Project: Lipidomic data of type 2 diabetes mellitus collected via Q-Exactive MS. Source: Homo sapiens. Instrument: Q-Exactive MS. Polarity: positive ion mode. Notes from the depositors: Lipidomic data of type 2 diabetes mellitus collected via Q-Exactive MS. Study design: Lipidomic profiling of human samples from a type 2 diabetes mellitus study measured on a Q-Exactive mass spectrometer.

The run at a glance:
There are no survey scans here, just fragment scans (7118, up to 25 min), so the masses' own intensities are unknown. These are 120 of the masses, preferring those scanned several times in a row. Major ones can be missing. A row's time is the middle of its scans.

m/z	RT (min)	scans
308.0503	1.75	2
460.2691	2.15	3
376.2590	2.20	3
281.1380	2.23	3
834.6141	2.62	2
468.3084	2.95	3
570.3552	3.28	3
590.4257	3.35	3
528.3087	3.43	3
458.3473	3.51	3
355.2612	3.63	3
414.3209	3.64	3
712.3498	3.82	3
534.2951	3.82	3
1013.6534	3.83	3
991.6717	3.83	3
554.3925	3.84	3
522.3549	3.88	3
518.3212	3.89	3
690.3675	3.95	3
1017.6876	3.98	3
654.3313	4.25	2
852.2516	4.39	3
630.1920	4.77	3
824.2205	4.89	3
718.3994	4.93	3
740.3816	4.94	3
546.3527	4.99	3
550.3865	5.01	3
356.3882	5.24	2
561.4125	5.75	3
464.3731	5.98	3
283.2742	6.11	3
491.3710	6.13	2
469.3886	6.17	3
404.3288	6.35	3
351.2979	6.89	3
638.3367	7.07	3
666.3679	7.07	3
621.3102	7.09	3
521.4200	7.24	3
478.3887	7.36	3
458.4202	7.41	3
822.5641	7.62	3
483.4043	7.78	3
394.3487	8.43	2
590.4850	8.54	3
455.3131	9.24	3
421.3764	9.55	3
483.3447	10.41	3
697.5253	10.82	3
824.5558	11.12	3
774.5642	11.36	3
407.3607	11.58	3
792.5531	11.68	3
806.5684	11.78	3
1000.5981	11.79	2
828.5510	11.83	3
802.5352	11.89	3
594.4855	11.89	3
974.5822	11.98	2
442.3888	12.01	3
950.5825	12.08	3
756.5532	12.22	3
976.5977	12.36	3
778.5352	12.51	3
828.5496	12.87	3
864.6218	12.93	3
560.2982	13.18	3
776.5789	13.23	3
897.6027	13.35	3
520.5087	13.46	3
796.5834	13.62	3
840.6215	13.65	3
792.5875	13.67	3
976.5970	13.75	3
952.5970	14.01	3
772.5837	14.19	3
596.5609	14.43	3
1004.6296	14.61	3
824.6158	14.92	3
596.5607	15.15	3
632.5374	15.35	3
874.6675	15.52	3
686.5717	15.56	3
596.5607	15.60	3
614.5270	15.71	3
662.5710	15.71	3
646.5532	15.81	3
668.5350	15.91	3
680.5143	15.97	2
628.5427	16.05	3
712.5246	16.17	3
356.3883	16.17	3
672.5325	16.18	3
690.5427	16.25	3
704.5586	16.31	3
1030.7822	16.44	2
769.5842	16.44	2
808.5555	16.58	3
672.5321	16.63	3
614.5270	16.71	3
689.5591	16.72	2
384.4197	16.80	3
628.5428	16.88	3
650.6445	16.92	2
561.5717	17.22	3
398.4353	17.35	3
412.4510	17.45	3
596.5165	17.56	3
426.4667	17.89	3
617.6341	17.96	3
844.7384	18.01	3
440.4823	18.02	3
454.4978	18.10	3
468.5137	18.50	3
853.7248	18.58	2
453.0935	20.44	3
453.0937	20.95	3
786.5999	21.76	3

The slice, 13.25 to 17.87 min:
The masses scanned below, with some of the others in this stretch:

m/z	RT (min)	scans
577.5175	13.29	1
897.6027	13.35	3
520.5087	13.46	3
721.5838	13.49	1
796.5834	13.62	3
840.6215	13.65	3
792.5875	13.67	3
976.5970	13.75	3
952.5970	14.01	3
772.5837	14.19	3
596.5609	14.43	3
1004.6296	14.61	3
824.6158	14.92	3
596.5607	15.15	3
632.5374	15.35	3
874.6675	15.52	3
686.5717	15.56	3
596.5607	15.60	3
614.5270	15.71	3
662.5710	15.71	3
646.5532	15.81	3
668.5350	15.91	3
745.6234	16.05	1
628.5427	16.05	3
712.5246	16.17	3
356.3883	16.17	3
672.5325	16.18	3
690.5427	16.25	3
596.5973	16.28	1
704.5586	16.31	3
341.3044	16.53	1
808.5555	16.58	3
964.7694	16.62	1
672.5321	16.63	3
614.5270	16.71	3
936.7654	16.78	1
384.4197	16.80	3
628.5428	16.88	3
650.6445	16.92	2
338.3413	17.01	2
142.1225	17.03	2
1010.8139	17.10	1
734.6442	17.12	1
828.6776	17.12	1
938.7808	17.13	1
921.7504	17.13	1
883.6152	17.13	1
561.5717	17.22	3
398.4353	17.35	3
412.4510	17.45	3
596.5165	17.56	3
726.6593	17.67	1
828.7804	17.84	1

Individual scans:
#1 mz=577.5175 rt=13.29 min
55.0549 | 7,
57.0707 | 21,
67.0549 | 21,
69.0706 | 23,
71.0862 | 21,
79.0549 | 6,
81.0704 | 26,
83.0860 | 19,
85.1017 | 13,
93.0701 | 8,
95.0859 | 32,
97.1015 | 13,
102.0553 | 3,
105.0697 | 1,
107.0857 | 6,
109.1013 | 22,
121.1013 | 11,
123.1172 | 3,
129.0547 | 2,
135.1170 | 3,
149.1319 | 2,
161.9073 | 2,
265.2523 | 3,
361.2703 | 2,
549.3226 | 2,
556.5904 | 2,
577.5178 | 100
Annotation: Likely formula C37H70O5 ([M+H-H2O]+, ion C37H69O4+). This scan alone may not settle the call.
Peaks:
m/z 55.0549 C4H7+
m/z 57.0707 C4H9+
m/z 67.0549 C5H7+
m/z 69.0706 C5H9+
m/z 71.0862 C5H11+
m/z 79.0549 C6H7+
m/z 81.0704 C6H9+
m/z 83.0860 C6H11+
m/z 85.1017 C6H13+
m/z 93.0701 C7H9+
m/z 95.0859 C7H11+
m/z 97.1015 C7H13+
m/z 105.0697 C8H9+
m/z 107.0857 C8H11+
m/z 109.1013 C8H13+
m/z 121.1013 C9H13+
m/z 123.1172 C9H15+
m/z 129.0547 C6H9O3+
m/z 135.1170 C10H15+
m/z 149.1319 C11H17+
m/z 265.2523 C18H33O+
m/z 577.5178 C37H69O4+ precursor

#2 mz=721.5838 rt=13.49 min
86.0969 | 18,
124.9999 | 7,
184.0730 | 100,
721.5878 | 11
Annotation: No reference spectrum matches. Candidate ion formulas, none certain: C39H82N2O7P+ 0.45. Fragments with one fitting formula: 86.0969 C5H12N+.

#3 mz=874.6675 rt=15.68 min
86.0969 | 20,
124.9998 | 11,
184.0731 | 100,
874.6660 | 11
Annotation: Likely formula C52H92NO7P ([M+H]+, ion C52H93NO7P+). Likely class: Glycerophospholipids.
Peaks:
m/z 86.0969 C5H12N+
m/z 124.9998 C2H6O4P+
m/z 184.0731 C5H15NO4P+
m/z 874.6660 C52H93NO7P+ precursor

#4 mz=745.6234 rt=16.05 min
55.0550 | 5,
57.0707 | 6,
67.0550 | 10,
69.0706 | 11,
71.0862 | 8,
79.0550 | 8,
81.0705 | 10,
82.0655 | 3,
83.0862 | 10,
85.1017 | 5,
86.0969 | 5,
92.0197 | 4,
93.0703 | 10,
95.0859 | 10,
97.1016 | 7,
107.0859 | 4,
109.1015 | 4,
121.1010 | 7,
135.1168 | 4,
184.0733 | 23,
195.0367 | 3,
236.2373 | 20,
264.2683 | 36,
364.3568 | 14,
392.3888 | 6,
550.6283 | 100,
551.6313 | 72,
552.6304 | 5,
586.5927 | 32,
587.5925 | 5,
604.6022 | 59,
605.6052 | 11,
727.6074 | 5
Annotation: Ion formula C42H86N2O6P+; adduct and structure open. Likely class: Organic phosphoric acids and derivatives.
Peaks:
m/z 55.0550 C4H7+
m/z 57.0707 C4H9+
m/z 67.0550 C5H7+
m/z 69.0706 C5H9+
m/z 71.0862 C5H11+
m/z 79.0550 C6H7+
m/z 81.0705 C6H9+
m/z 83.0862 C6H11+
m/z 85.1017 C6H13+
m/z 86.0969 C5H12N+
m/z 93.0703 C7H9+
m/z 95.0859 C7H11+
m/z 97.1016 C7H13+
m/z 121.1010 C9H13+
m/z 184.0733 C5H15NO4P+
m/z 236.2373 C16H30N+
m/z 264.2683 C18H34N+
m/z 392.3888 C26H50NO+
m/z 550.6283 C38H80N+
m/z 586.5927 C40H76NO+

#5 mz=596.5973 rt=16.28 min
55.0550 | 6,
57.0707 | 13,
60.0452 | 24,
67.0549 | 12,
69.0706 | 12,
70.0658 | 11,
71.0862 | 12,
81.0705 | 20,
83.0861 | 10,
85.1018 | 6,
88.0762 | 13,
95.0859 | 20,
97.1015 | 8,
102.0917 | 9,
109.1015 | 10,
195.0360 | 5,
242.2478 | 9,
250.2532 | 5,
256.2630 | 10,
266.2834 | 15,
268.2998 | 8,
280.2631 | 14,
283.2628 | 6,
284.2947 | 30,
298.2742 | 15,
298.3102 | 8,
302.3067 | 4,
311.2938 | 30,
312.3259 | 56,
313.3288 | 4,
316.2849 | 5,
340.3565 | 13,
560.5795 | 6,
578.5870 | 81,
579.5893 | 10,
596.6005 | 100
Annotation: [M+H]+ of Cer 38:0;O2, C38H77NO3.
Peaks:
m/z 55.0550 C4H7+
m/z 57.0707 C4H9+
m/z 60.0452 C2H6NO+
m/z 67.0549 C5H7+
m/z 69.0706 C5H9+
m/z 70.0658 C4H8N+
m/z 71.0862 C5H11+
m/z 81.0705 C6H9+
m/z 83.0861 C6H11+
m/z 85.1018 C6H13+
m/z 88.0762 C4H10NO+
m/z 95.0859 C7H11+
m/z 97.1015 C7H13+
m/z 102.0917 C5H12NO+
m/z 109.1015 C8H13+
m/z 242.2478 C15H32NO+
m/z 250.2532 C17H32N+
m/z 268.2998 C18H38N+
m/z 284.2947 C18H38NO+
m/z 298.2742 C18H36NO2+
m/z 302.3067 C18H40NO2+
m/z 316.2849 C18H38NO3+
m/z 560.5795 C38H74NO+ (2 H2O lost)
m/z 578.5870 C38H76NO2+ (H2O lost)
m/z 596.6005 C38H78NO3+ precursor

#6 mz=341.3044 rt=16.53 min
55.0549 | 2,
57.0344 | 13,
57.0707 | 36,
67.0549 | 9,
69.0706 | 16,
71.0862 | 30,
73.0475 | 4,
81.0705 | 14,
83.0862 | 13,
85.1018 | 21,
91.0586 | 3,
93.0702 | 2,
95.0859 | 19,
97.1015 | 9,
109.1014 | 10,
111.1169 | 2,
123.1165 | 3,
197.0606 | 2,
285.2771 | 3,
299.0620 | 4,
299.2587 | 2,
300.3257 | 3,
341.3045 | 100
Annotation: [M+H-H2O]+ of MG 18:0, C21H42O4.
Peaks:
m/z 55.0549 C4H7+
m/z 57.0344 C3H5O+
m/z 57.0707 C4H9+
m/z 67.0549 C5H7+
m/z 69.0706 C5H9+
m/z 71.0862 C5H11+
m/z 81.0705 C6H9+
m/z 83.0862 C6H11+
m/z 85.1018 C6H13+
m/z 93.0702 C7H9+
m/z 95.0859 C7H11+
m/z 97.1015 C7H13+
m/z 109.1014 C8H13+
m/z 111.1169 C8H15+
m/z 123.1165 C9H15+
m/z 299.2587 C18H35O3+ (C3H6 lost)
m/z 341.3045 C21H41O3+ precursor

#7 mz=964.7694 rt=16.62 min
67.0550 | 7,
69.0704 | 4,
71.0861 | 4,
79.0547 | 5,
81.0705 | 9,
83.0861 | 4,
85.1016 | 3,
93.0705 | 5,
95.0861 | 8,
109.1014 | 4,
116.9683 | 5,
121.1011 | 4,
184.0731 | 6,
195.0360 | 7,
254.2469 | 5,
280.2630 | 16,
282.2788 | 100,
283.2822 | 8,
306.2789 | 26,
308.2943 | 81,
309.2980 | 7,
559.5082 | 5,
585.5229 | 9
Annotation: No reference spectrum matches. No formula scored well. Fragments with one fitting formula: 95.0861 C7H11+, 81.0705 C6H9+, 79.0547 C6H7+.

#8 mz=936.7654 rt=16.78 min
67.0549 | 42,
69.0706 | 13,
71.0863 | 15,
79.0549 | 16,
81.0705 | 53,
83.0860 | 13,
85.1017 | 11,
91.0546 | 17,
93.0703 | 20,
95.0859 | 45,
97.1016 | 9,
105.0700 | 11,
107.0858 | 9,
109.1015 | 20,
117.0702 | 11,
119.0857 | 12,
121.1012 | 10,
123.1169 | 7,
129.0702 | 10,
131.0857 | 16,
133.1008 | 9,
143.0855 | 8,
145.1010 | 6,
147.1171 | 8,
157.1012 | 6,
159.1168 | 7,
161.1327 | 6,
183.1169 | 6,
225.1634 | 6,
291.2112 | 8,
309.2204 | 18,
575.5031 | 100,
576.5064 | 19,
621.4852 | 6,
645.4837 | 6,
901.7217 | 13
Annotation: Ion formula C57H103NNaO7+; adduct and structure open. This ion alone may not settle the call.
Peaks:
m/z 67.0549 C5H7+
m/z 69.0706 C5H9+
m/z 71.0863 C5H11+
m/z 79.0549 C6H7+
m/z 81.0705 C6H9+
m/z 83.0860 C6H11+
m/z 85.1017 C6H13+
m/z 91.0546 C7H7+
m/z 93.0703 C7H9+
m/z 95.0859 C7H11+
m/z 97.1016 C7H13+
m/z 105.0700 C8H9+
m/z 107.0858 C8H11+
m/z 109.1015 C8H13+
m/z 117.0702 C9H9+
m/z 119.0857 C9H11+
m/z 121.1012 C9H13+
m/z 123.1169 C9H15+
m/z 129.0702 C10H9+
m/z 131.0857 C10H11+
m/z 133.1008 C10H13+
m/z 143.0855 C11H11+
m/z 145.1010 C11H13+
m/z 147.1171 C11H15+
m/z 157.1012 C12H13+
m/z 159.1168 C12H15+
m/z 161.1327 C12H17+
m/z 183.1169 C14H15+
m/z 225.1634 C17H21+
m/z 291.2112 C22H27+
m/z 309.2204 C20H30NaO+
m/z 621.4852 C39H66NaO4+

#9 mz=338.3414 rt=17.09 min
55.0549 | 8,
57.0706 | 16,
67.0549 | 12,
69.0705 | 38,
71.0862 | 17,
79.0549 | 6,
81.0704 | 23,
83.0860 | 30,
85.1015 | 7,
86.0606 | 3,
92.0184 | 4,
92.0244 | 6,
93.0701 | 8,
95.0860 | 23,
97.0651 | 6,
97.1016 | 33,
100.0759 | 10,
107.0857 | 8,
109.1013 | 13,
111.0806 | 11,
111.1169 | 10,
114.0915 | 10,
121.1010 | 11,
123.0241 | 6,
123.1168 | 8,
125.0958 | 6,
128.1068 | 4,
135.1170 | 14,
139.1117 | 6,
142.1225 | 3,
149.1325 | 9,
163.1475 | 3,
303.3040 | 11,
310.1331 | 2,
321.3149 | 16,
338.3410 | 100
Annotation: Likely formula C22H43NO ([M+H]+, ion C22H44NO+). Likely class: Fatty Acyls.
Peaks:
m/z 55.0549 C4H7+
m/z 57.0706 C4H9+
m/z 67.0549 C5H7+
m/z 69.0705 C5H9+
m/z 71.0862 C5H11+
m/z 79.0549 C6H7+
m/z 81.0704 C6H9+
m/z 83.0860 C6H11+
m/z 85.1015 C6H13+
m/z 86.0606 C4H8NO+
m/z 93.0701 C7H9+
m/z 95.0860 C7H11+
m/z 97.0651 C6H9O+
m/z 97.1016 C7H13+
m/z 100.0759 C5H10NO+
m/z 107.0857 C8H11+
m/z 109.1013 C8H13+
m/z 111.0806 C7H11O+
m/z 111.1169 C8H15+
m/z 114.0915 C6H12NO+
m/z 121.1010 C9H13+
m/z 123.1168 C9H15+
m/z 125.0958 C8H13O+
m/z 128.1068 C7H14NO+
m/z 135.1170 C10H15+
m/z 139.1117 C9H15O+
m/z 142.1225 C8H16NO+
m/z 149.1325 C11H17+
m/z 338.3410 C22H44NO+ precursor

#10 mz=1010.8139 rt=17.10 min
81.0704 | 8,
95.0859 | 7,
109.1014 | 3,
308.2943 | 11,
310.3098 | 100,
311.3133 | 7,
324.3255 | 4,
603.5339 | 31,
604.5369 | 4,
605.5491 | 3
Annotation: Best ion formula, uncertain: C59H113NO9P+.

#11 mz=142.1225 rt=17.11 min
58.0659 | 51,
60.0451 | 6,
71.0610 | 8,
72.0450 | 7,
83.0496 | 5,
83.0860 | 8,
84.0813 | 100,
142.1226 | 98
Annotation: Likely formula C8H15NO ([M+H]+, ion C8H16NO+).
Peaks:
m/z 58.0659 C3H8N+ (C5H8O lost)
m/z 60.0451 C2H6NO+ (C6H10 lost)
m/z 72.0450 C3H6NO+ (C5H10 lost)
m/z 83.0496 C5H7O+ (C3H9N lost)
m/z 83.0860 C6H11+ (C2H5NO lost)
m/z 84.0813 C5H10N+ (C3H6O lost)
m/z 142.1226 C8H16NO+ precursor

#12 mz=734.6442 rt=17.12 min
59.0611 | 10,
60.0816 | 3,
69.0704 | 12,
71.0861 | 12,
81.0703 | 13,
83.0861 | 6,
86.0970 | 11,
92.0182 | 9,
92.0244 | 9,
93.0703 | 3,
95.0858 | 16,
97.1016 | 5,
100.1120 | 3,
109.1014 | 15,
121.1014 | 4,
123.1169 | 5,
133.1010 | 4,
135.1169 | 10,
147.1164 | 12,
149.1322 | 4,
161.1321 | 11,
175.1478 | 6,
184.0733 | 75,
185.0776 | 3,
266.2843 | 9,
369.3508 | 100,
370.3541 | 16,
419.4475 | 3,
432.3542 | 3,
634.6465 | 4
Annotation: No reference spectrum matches. No formula scored well. Fragments with one fitting formula: 135.1169 C10H15+, 109.1014 C8H13+, 95.0858 C7H11+, 92.0244 C4H2N3+, 86.0970 C5H12N+, 83.0861 C6H11+, 81.0703 C6H9+, 71.0861 C5H11+, 69.0704 C5H9+.

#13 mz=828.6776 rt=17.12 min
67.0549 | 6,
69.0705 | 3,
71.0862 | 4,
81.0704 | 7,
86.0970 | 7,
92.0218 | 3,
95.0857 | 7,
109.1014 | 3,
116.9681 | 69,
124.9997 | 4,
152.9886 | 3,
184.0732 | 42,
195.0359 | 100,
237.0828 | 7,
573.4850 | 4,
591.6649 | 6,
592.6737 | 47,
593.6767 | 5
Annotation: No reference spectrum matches. No formula scored well. Fragments with one fitting formula: 95.0857 C7H11+, 86.0970 C5H12N+, 81.0704 C6H9+, 67.0549 C5H7+.

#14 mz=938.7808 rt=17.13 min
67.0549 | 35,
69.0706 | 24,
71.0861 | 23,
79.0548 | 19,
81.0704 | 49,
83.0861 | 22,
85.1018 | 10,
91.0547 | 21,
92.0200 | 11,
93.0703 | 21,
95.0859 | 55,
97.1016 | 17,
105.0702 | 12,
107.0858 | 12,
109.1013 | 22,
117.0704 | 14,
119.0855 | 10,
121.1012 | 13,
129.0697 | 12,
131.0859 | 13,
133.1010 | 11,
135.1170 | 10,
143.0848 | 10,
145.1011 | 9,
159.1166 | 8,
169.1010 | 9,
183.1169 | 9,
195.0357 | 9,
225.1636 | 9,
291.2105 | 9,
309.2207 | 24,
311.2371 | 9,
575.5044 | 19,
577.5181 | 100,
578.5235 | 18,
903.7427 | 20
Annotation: Best ion formula, uncertain: C57H105NNaO7+. This ion alone may not settle the call.
Peaks:
m/z 67.0549 C5H7+
m/z 69.0706 C5H9+
m/z 71.0861 C5H11+
m/z 79.0548 C6H7+
m/z 81.0704 C6H9+
m/z 83.0861 C6H11+
m/z 85.1018 C6H13+
m/z 91.0547 C7H7+
m/z 93.0703 C7H9+
m/z 95.0859 C7H11+
m/z 97.1016 C7H13+
m/z 105.0702 C8H9+
m/z 107.0858 C8H11+
m/z 109.1013 C8H13+
m/z 117.0704 C9H9+
m/z 119.0855 C9H11+
m/z 121.1012 C9H13+
m/z 129.0697 C10H9+
m/z 131.0859 C10H11+
m/z 133.1010 C10H13+
m/z 135.1170 C10H15+
m/z 145.1011 C11H13+
m/z 159.1166 C12H15+
m/z 169.1010 C13H13+
m/z 183.1169 C14H15+
m/z 225.1636 C17H21+
m/z 309.2207 C20H30NaO+
m/z 311.2371 C22H31O+
m/z 577.5181 C35H70NaO4+

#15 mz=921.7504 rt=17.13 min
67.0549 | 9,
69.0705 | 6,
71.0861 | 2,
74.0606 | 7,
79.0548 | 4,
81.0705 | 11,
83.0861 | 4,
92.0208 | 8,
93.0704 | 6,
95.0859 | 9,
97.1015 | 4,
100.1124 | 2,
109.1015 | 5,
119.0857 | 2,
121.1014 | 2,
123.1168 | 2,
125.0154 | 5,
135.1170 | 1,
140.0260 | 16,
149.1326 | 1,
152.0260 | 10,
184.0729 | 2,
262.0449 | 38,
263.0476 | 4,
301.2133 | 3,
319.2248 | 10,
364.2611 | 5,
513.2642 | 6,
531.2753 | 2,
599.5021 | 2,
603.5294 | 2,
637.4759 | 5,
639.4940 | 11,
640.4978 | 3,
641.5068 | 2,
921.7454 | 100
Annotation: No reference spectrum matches. No formula scored well. Fragments with one fitting formula: 121.1014 C9H13+, 109.1015 C8H13+, 97.1015 C7H13+, 95.0859 C7H11+, 93.0704 C7H9+, 83.0861 C6H11+, 81.0705 C6H9+, 79.0548 C6H7+, 74.0606 C3H8NO+, 69.0705 C5H9+, 67.0549 C5H7+.

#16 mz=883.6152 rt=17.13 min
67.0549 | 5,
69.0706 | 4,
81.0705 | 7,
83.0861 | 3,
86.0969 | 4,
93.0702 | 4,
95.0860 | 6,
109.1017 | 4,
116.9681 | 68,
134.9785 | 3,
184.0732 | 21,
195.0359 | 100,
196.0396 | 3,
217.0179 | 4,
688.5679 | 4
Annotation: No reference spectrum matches. No formula scored well. Fragments with one fitting formula: 95.0860 C7H11+, 81.0705 C6H9+, 67.0549 C5H7+.

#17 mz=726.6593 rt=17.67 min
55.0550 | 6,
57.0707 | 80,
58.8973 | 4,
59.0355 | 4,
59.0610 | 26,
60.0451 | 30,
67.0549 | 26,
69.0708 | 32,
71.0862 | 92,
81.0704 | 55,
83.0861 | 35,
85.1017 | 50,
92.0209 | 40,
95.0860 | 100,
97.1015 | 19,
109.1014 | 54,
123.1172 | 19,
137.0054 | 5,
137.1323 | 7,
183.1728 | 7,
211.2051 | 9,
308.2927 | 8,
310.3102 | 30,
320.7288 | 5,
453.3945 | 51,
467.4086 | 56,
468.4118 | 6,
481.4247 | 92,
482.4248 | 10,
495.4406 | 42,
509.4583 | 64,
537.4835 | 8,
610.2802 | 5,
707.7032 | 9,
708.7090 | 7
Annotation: Ion formula C44H88NO6+; adduct and structure open. Likely class: Glycerolipids.
Peaks:
m/z 55.0550 C4H7+
m/z 57.0707 C4H9+
m/z 67.0549 C5H7+
m/z 69.0708 C5H9+
m/z 71.0862 C5H11+
m/z 81.0704 C6H9+
m/z 83.0861 C6H11+
m/z 85.1017 C6H13+
m/z 95.0860 C7H11+
m/z 97.1015 C7H13+
m/z 109.1014 C8H13+
m/z 123.1172 C9H15+
m/z 137.1323 C10H17+
m/z 453.3945 C28H53O4+
m/z 495.4406 C31H59O4+
m/z 509.4583 C32H61O4+

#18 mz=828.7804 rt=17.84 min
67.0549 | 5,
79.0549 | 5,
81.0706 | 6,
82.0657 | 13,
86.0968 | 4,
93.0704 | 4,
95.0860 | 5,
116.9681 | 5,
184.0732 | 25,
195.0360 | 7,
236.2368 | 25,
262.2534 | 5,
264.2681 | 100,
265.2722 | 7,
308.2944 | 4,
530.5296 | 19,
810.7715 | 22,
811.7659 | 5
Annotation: Best ion formula, uncertain: C54H102NO4+.

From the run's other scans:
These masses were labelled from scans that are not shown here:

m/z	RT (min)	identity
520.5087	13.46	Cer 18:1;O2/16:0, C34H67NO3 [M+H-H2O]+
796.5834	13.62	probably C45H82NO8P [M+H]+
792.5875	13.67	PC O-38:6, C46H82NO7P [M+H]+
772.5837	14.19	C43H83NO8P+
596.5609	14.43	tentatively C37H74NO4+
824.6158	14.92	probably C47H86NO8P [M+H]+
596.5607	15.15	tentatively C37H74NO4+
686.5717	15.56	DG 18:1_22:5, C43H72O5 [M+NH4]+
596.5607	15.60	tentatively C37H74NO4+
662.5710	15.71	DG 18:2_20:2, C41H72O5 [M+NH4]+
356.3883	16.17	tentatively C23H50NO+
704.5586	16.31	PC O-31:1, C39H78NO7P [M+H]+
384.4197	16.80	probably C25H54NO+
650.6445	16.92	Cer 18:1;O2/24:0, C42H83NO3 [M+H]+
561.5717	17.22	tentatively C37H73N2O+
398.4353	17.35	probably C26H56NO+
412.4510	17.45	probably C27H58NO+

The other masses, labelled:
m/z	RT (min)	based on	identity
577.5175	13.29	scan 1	probably C37H70O5 [M+H-H2O]+
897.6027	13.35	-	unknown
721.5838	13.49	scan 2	unknown
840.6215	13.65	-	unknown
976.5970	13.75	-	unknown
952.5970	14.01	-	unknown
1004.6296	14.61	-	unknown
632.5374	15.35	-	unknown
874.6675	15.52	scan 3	probably C52H92NO7P [M+H]+
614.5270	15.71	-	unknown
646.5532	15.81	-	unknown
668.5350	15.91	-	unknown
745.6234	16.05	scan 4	C42H86N2O6P+
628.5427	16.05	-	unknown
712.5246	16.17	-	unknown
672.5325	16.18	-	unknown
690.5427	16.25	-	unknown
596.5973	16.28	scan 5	Cer 38:0;O2, C38H77NO3 [M+H]+
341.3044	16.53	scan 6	MG 18:0, C21H42O4 [M+H-H2O]+
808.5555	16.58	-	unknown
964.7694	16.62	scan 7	unknown
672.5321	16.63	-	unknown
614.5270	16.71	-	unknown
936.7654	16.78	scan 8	probably C57H103NNaO7+
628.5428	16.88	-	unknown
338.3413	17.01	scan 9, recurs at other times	probably C22H43NO [M+H]+ (perhaps background, or a peak's tail)
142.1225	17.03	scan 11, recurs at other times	probably C8H15NO [M+H]+ (perhaps background, or a peak's tail)
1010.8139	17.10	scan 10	tentatively C59H113NO9P+
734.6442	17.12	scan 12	unknown
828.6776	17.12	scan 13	unknown
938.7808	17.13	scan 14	tentatively C57H105NNaO7+
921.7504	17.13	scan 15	unknown
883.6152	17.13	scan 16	unknown
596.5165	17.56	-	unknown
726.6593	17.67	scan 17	C44H88NO6+
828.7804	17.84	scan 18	tentatively C54H102NO4+